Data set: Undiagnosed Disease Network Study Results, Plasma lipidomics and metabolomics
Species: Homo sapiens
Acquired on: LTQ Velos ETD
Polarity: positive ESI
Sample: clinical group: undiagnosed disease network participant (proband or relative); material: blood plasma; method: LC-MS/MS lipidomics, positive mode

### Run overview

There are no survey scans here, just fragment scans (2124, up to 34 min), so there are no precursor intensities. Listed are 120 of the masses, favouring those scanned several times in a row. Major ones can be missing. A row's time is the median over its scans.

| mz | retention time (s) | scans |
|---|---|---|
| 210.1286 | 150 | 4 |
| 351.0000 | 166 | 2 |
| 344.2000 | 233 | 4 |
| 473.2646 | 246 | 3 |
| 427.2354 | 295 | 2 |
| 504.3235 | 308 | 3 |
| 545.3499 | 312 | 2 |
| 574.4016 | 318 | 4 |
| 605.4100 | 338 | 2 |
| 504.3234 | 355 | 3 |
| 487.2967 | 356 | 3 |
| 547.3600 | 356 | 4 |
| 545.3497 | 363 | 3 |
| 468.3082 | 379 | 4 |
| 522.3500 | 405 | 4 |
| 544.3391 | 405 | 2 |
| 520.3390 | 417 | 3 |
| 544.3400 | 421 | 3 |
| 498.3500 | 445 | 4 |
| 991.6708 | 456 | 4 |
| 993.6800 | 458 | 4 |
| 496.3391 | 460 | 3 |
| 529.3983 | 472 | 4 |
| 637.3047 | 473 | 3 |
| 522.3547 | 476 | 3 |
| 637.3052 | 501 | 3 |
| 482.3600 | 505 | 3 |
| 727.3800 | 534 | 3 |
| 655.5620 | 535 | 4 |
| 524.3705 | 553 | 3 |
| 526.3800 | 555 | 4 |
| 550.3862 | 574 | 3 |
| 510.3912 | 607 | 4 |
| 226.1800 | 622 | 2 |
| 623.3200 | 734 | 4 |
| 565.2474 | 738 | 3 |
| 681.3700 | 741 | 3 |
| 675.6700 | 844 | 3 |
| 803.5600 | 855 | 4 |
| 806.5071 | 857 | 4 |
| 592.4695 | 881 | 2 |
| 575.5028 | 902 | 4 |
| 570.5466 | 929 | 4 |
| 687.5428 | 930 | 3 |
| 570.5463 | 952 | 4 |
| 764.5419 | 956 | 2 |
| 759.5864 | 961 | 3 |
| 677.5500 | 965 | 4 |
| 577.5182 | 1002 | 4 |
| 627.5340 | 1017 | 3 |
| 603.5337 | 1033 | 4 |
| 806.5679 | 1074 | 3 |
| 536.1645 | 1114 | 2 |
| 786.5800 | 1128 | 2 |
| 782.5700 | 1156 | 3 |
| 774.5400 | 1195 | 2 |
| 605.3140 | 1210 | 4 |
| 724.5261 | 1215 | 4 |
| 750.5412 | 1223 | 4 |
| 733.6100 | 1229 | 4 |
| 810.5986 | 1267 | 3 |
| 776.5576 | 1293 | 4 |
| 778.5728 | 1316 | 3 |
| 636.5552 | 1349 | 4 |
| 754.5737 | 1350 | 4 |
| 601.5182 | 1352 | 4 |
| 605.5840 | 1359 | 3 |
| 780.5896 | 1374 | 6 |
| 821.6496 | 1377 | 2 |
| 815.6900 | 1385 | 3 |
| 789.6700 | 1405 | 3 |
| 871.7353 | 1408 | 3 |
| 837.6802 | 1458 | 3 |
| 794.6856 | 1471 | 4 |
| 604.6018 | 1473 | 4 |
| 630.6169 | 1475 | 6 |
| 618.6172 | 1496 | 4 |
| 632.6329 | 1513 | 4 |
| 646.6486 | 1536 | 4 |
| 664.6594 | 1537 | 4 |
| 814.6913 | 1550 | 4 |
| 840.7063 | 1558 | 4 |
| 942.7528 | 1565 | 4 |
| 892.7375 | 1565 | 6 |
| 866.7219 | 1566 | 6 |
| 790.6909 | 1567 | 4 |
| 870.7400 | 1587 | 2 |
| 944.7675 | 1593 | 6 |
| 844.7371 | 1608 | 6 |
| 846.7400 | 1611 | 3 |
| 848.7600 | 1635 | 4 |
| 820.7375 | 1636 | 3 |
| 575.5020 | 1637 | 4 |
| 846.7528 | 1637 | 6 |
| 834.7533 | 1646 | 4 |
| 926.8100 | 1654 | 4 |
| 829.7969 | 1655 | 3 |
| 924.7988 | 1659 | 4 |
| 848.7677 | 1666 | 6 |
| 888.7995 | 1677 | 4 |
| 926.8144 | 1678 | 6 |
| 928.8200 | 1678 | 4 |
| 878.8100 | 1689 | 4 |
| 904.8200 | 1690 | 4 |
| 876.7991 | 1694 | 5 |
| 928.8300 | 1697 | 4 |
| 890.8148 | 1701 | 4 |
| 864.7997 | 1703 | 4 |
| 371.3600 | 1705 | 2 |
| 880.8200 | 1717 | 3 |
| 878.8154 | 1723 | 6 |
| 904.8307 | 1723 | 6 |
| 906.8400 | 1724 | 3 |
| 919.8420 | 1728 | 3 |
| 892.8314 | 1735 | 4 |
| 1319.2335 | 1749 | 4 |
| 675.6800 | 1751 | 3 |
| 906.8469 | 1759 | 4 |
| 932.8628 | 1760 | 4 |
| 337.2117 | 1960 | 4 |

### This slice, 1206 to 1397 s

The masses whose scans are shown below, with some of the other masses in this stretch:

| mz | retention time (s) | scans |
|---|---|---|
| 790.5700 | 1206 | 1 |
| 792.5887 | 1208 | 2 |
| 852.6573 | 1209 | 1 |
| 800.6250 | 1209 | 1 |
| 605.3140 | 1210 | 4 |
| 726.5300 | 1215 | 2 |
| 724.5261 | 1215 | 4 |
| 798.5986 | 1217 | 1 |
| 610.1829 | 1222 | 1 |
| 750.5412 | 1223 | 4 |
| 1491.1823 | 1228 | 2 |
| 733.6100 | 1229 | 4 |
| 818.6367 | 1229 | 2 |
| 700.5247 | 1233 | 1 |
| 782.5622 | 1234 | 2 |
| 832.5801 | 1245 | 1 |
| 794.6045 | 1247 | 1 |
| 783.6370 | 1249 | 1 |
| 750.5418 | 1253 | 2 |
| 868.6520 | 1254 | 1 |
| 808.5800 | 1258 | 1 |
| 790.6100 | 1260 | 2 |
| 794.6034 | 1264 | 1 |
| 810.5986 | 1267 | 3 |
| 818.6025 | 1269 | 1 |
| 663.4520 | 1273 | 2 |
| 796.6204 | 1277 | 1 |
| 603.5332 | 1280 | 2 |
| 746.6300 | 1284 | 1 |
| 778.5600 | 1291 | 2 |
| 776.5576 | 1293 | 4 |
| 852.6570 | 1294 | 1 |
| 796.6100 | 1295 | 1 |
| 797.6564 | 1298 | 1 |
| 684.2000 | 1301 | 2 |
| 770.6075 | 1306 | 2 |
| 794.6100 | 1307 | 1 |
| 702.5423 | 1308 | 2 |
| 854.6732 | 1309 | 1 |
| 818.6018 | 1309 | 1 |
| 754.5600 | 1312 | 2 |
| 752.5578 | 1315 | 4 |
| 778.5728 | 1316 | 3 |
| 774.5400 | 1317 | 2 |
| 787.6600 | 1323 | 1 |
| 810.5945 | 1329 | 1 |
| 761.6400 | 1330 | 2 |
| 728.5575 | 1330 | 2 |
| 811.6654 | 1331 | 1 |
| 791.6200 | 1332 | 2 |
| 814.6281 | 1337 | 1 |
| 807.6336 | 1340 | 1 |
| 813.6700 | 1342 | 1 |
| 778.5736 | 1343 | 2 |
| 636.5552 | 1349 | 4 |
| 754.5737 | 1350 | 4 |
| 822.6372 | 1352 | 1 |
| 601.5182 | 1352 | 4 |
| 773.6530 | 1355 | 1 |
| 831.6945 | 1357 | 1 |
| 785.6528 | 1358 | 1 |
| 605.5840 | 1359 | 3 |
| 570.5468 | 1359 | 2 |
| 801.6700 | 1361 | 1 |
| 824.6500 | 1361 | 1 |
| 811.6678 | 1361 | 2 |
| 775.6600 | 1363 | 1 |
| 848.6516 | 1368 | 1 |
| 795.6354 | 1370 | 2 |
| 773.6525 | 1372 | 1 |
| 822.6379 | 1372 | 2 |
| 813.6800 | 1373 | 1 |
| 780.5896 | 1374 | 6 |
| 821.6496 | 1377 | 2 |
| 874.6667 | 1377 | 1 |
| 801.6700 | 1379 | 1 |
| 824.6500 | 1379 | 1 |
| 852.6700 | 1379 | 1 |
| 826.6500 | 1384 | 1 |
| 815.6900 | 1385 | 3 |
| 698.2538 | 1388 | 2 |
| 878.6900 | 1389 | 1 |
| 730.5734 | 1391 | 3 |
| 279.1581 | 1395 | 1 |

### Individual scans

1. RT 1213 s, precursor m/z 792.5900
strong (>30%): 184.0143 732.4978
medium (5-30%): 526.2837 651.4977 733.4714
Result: Ion formula probably C46H83NO7P+. A better scan would help confirm this.

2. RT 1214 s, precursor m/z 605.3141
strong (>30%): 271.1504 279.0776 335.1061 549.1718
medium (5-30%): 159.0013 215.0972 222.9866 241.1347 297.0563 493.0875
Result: Ion formula C33H51O6P2+; adduct and structure open. A better scan would help confirm this.

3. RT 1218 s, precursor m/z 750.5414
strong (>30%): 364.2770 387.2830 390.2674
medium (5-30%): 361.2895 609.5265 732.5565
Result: Likely the lipid PE O-38:6 (C43H76NO7P, [M+H]+).
Annotated peaks:
- 609.5265: C41H69O3+
- 361.2895: C27H37+

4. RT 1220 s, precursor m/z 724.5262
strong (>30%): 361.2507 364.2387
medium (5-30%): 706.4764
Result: Ion formula probably C41H75NO7P+. Likely class: Glycerophospholipids. A better scan would help confirm this.
Annotated peaks:
- 361.2507: C19H38O4P+

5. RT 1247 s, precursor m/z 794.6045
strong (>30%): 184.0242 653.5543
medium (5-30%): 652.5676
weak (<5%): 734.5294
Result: Ion formula probably C46H85NO7P+. A better scan would help confirm this.

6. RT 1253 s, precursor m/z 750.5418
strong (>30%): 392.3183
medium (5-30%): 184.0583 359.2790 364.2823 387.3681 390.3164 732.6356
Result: Ion formula probably C43H77NO7P+.

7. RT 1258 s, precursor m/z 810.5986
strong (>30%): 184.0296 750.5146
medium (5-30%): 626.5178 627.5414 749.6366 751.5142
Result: Ion formula C46H85NO8P+; adduct and structure open. A better scan would help confirm this.

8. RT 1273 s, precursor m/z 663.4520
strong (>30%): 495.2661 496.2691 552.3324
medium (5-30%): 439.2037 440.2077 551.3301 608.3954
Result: [M+H]+ of C42H63O4P, probably Tris(2,4-di-tert-butylphenyl)phosphate, CC(C)(C)c1ccc(OP(=O)(Oc2ccc(C(C)(C)C)cc2C(C)(C)C)Oc2ccc(C(C)(C)C)cc2C(C)(C)C)c(C(C)(C)C)c1.

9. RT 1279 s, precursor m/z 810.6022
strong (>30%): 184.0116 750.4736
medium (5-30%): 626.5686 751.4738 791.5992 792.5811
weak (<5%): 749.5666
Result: Ion formula probably C46H85NO8P+. A better scan would help confirm this.

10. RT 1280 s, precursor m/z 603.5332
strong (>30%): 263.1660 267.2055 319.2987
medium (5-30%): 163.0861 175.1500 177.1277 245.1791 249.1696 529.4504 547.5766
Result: Ion formula probably C39H71O4+.

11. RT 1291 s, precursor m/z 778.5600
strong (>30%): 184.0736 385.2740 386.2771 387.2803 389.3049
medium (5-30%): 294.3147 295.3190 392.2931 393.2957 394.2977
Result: Ion formula probably C45H79NO7P+. The selected precursor is its M+2 isotope peak.

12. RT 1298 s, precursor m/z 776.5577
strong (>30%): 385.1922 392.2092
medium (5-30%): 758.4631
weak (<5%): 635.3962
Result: Ion formula C45H79NO7P+; adduct and structure open. A better scan would help confirm this.

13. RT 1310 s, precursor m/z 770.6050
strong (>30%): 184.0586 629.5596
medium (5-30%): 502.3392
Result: Ion formula probably C44H85NO7P+. A better scan would help confirm this.

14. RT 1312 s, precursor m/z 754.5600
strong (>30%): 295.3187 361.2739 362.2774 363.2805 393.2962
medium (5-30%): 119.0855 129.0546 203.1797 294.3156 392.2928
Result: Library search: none. No confident formula. Small ions: 129.0546 C6H9O3+, 119.0855 C9H11+.

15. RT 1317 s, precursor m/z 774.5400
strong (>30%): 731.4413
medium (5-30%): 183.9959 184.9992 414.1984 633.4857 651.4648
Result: Ion formula probably C45H77NO7P+. A better scan would help confirm this. Some main peaks are unassigned, so the spectrum may be mixed.

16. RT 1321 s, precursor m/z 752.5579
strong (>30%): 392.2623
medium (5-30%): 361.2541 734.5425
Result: Ion formula probably C43H79NO7P+.
Annotated peaks:
- 361.2541: C26H33O+

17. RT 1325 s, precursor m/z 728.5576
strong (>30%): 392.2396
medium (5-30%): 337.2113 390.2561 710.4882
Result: Ion formula probably C41H79NO7P+. A better scan would help confirm this.

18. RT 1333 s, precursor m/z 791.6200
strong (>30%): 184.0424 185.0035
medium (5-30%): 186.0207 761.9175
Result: Ion formula probably C47H84NO8+. The selected precursor is its M+1 isotope peak.

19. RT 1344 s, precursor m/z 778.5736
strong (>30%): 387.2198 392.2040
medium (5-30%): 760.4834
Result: Ion formula C45H81NO7P+; adduct and structure open. A better scan would help confirm this.

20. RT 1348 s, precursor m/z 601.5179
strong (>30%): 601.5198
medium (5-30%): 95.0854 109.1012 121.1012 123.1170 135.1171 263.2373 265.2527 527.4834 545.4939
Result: Ion formula probably C39H69O4+.
Annotated peaks:
- 601.5198: C39H69O4+ (precursor)
- 545.4939: C36H65O3+ (loss of C3H4O)
- 527.4834: C36H63O2+ (loss of C3H6O2)
- 265.2527: C18H33O+
- 263.2373: C18H31O+
- 135.1171: C10H15+
- 123.1170: C9H15+
- 121.1012: C9H13+
- 109.1012: C8H13+
- 95.0854: C7H11+

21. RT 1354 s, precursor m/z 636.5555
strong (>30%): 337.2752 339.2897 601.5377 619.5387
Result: Ion formula probably C39H74NO5+.

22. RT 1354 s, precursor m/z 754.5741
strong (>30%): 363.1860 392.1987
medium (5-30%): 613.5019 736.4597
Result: Ion formula probably C43H81NO7P+. A better scan would help confirm this.
Annotated peaks:
- 392.1987: C21H31NO4P+

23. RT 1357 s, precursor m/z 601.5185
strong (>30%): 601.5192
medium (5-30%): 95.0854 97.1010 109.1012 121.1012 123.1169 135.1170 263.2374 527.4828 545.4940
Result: Ion formula probably C39H69O4+.
Annotated peaks:
- 601.5192: C39H69O4+ (precursor)
- 545.4940: C36H65O3+ (loss of C3H4O)
- 527.4828: C36H63O2+ (loss of C3H6O2)
- 263.2374: C18H31O+
- 135.1170: C10H15+
- 123.1169: C9H15+
- 121.1012: C9H13+
- 109.1012: C8H13+
- 97.1010: C7H13+
- 95.0854: C7H11+

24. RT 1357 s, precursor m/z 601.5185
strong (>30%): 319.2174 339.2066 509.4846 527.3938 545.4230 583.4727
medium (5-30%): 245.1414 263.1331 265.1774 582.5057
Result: Ion formula probably C39H69O4+. Some main peaks are unassigned, so the spectrum may be mixed.

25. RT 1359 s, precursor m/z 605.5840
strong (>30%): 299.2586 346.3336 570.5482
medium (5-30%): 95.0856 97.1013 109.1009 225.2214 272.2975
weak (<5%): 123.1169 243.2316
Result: Reads as inorganic or metal-containing ion. A better scan would help confirm this.

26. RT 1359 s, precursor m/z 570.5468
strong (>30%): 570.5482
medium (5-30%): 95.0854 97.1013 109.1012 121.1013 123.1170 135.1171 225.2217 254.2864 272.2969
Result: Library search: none. No confident formula. Small ions: 135.1171 C10H15+, 123.1170 C9H15+, 121.1013 C9H13+, 109.1012 C8H13+, 97.1013 C7H13+, 95.0854 C7H11+.

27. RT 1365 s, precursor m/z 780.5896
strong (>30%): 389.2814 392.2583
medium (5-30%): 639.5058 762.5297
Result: Ion formula probably C45H83NO7P+. Likely class: Glycerophospholipids. A better scan would help confirm this.
Annotated peaks:
- 392.2583: C26H34NO2+
- 389.2814: C21H42O4P+

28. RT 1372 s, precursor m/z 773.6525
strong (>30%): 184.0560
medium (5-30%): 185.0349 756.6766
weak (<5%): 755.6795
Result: Ion formula probably C44H90N2O6P+. A better scan would help confirm this. Some main peaks are unassigned, so the spectrum may be mixed.

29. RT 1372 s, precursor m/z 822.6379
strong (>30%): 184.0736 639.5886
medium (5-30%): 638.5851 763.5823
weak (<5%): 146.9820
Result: A weak lead: PC O-40:5, C48H88NO7P, [M+H]+.
Annotated peaks:
- 639.5886: C47H75+
- 184.0736: C5H15NO4P+

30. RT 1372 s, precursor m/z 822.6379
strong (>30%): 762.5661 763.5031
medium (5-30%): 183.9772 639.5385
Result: Ion formula probably C48H89NO7P+. A better scan would help confirm this. Some main peaks are unassigned, so the spectrum may be mixed.

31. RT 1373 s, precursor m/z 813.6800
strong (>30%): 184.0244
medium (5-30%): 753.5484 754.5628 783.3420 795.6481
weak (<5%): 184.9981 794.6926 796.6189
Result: Ion formula probably C47H94N2O6P+. A better scan would help confirm this.

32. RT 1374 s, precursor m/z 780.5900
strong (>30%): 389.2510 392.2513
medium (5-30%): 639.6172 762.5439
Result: Likely the lipid PE 40:3 (C45H84NO8P, [M+H-H2O]+).

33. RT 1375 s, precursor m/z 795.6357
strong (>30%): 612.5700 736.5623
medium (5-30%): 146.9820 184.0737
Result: C44H89N2NaO6P+; most likely C44H89N2O6P as [M+Na]+. No structure assigned. Likely class: Sphingolipids.
Annotated peaks:
- 736.5623: C41H80NNaO6P+ (loss of C3H9N)
- 146.9820: C2H5NaO4P+

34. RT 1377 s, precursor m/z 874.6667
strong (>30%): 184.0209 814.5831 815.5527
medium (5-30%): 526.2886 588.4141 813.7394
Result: Ion formula probably C52H93NO7P+. A better scan would help confirm this. Some main peaks are unassigned, so the spectrum may be mixed.

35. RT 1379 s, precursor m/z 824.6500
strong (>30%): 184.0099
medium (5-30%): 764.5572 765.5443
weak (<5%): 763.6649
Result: Ion formula probably C48H91NO7P+. A better scan would help confirm this. Some main peaks are unassigned, so the spectrum may be mixed.

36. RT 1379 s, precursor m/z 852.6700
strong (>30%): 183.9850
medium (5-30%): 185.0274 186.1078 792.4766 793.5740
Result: Ion formula probably C50H93NO7P+. The selected precursor is its M+2 isotope peak.

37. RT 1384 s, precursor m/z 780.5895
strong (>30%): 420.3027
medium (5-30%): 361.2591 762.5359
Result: Ion formula probably C45H83NO7P+. A better scan would help confirm this.

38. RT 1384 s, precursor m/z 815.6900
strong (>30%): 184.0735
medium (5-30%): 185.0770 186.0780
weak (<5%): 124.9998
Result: A weak lead: SM 42:2;O2, C47H93N2O6P, [M+H]+. The selected precursor is its M+2 isotope peak.

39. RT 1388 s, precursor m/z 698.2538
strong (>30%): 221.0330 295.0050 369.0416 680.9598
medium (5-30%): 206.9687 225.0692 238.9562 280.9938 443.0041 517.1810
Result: Reads as siloxane background ion. A better scan would help confirm this.

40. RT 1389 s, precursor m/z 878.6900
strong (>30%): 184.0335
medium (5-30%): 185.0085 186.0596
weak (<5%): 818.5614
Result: Ion formula probably C52H95NO7P+. The selected precursor is its M+2 isotope peak.

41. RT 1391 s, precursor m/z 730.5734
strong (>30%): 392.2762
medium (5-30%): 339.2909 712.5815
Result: Ion formula probably C41H81NO7P+.

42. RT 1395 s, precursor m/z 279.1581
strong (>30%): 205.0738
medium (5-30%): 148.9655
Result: Ion formula C16H23O4+; adduct and structure open. A better scan would help confirm this. Some main peaks are unassigned, so the spectrum may be mixed.

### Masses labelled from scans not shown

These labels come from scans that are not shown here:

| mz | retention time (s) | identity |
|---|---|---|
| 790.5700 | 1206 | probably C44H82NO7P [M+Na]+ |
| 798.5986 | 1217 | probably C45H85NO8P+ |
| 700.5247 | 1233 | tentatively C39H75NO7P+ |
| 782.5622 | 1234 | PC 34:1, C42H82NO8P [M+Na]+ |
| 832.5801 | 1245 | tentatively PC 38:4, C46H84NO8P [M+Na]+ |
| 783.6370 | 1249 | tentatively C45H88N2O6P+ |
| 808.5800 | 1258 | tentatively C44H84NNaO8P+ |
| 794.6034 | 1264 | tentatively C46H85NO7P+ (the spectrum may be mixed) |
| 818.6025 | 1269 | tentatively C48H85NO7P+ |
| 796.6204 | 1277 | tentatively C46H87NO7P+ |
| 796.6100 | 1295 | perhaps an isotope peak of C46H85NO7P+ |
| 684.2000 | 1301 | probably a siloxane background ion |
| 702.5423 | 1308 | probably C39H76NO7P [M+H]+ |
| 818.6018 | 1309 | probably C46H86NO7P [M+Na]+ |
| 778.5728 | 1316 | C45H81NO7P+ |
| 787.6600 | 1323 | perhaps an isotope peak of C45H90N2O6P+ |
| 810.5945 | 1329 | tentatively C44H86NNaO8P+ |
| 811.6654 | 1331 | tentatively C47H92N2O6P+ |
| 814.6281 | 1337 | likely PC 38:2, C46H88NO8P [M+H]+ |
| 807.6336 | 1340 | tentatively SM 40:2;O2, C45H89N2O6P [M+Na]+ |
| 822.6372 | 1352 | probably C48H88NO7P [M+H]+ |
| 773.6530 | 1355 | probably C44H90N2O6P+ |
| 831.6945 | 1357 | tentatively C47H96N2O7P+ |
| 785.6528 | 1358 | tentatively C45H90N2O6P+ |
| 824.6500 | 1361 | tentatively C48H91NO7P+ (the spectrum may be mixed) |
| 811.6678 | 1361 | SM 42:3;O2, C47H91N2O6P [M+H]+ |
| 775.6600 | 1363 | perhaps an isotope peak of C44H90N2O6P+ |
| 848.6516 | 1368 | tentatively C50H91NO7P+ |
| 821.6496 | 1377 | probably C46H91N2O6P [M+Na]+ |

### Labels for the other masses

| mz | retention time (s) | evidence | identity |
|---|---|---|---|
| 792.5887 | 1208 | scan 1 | tentatively C46H83NO7P+ |
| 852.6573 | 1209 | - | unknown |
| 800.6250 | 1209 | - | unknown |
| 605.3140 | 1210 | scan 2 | probably C33H51O6P2+ |
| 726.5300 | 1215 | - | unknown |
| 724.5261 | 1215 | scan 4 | tentatively C41H75NO7P+ |
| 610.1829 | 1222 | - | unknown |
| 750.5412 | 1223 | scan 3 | likely PE O-38:6, C43H76NO7P [M+H]+ |
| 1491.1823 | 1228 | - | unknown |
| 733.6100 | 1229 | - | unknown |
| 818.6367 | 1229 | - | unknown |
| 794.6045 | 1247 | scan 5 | tentatively C46H85NO7P+ |
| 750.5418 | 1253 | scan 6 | tentatively C43H77NO7P+ |
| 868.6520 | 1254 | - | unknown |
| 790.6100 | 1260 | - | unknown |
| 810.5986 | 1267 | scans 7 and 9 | probably C46H85NO8P+ |
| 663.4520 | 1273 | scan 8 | likely Tris(2,4-di-tert-butylphenyl)phosphate, C42H63O4P [M+H]+, usually a lab contaminant |
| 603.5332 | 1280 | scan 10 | tentatively C39H71O4+ |
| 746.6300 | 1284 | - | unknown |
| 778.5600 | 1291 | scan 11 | perhaps an isotope peak of C45H79NO7P+ |
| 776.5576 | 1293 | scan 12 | probably C45H79NO7P+ |
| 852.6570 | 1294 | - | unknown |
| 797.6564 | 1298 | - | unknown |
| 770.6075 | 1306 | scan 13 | tentatively C44H85NO7P+ |
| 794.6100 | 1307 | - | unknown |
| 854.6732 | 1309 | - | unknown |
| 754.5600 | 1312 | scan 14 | unknown |
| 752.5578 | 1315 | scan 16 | tentatively C43H79NO7P+ |
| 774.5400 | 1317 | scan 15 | tentatively C45H77NO7P+ (the spectrum may be mixed) |
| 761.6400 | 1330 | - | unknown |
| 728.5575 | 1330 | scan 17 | tentatively C41H79NO7P+ |
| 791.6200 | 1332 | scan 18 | perhaps an isotope peak of C47H84NO8+ |
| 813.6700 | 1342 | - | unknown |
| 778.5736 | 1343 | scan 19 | probably C45H81NO7P+ |
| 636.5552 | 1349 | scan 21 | tentatively C39H74NO5+ |
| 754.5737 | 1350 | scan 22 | tentatively C43H81NO7P+ |
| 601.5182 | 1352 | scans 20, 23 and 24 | tentatively C39H69O4+ |
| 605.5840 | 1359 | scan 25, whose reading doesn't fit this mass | unknown |
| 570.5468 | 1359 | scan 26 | unknown |
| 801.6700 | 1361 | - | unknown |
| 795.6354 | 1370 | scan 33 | probably C44H89N2O6P [M+Na]+ |
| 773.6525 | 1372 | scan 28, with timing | probably [M+H]+ of the molecule that gives 795.6354 (C44H89N2O6P) |
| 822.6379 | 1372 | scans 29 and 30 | tentatively PC O-40:5, C48H88NO7P [M+H]+ |
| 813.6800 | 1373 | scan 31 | tentatively C47H94N2O6P+ |
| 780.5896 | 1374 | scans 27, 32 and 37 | likely PE 40:3, C45H84NO8P [M+H-H2O]+ |
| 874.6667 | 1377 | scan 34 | tentatively C52H93NO7P+ (the spectrum may be mixed) |
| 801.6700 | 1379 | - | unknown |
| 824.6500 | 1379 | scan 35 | tentatively C48H91NO7P+ (the spectrum may be mixed) |
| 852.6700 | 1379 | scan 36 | perhaps an isotope peak of C50H93NO7P+ |
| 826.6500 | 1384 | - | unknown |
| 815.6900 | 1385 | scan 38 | perhaps an isotope peak of C47H94N2O6P+ |
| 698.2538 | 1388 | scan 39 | probably a siloxane background ion |
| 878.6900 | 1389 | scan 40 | perhaps an isotope peak of C52H95NO7P+ |
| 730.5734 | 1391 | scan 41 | tentatively C41H81NO7P+ |
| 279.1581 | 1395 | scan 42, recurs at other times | probably C16H23O4+ (the spectrum may be mixed) (perhaps background, or a peak's tail) |

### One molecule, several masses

- At 1370 s, 2 masses probably come from one molecule, C44H89N2O6P: 795.6354 [M+Na]+ and 773.6525 [M+H]+.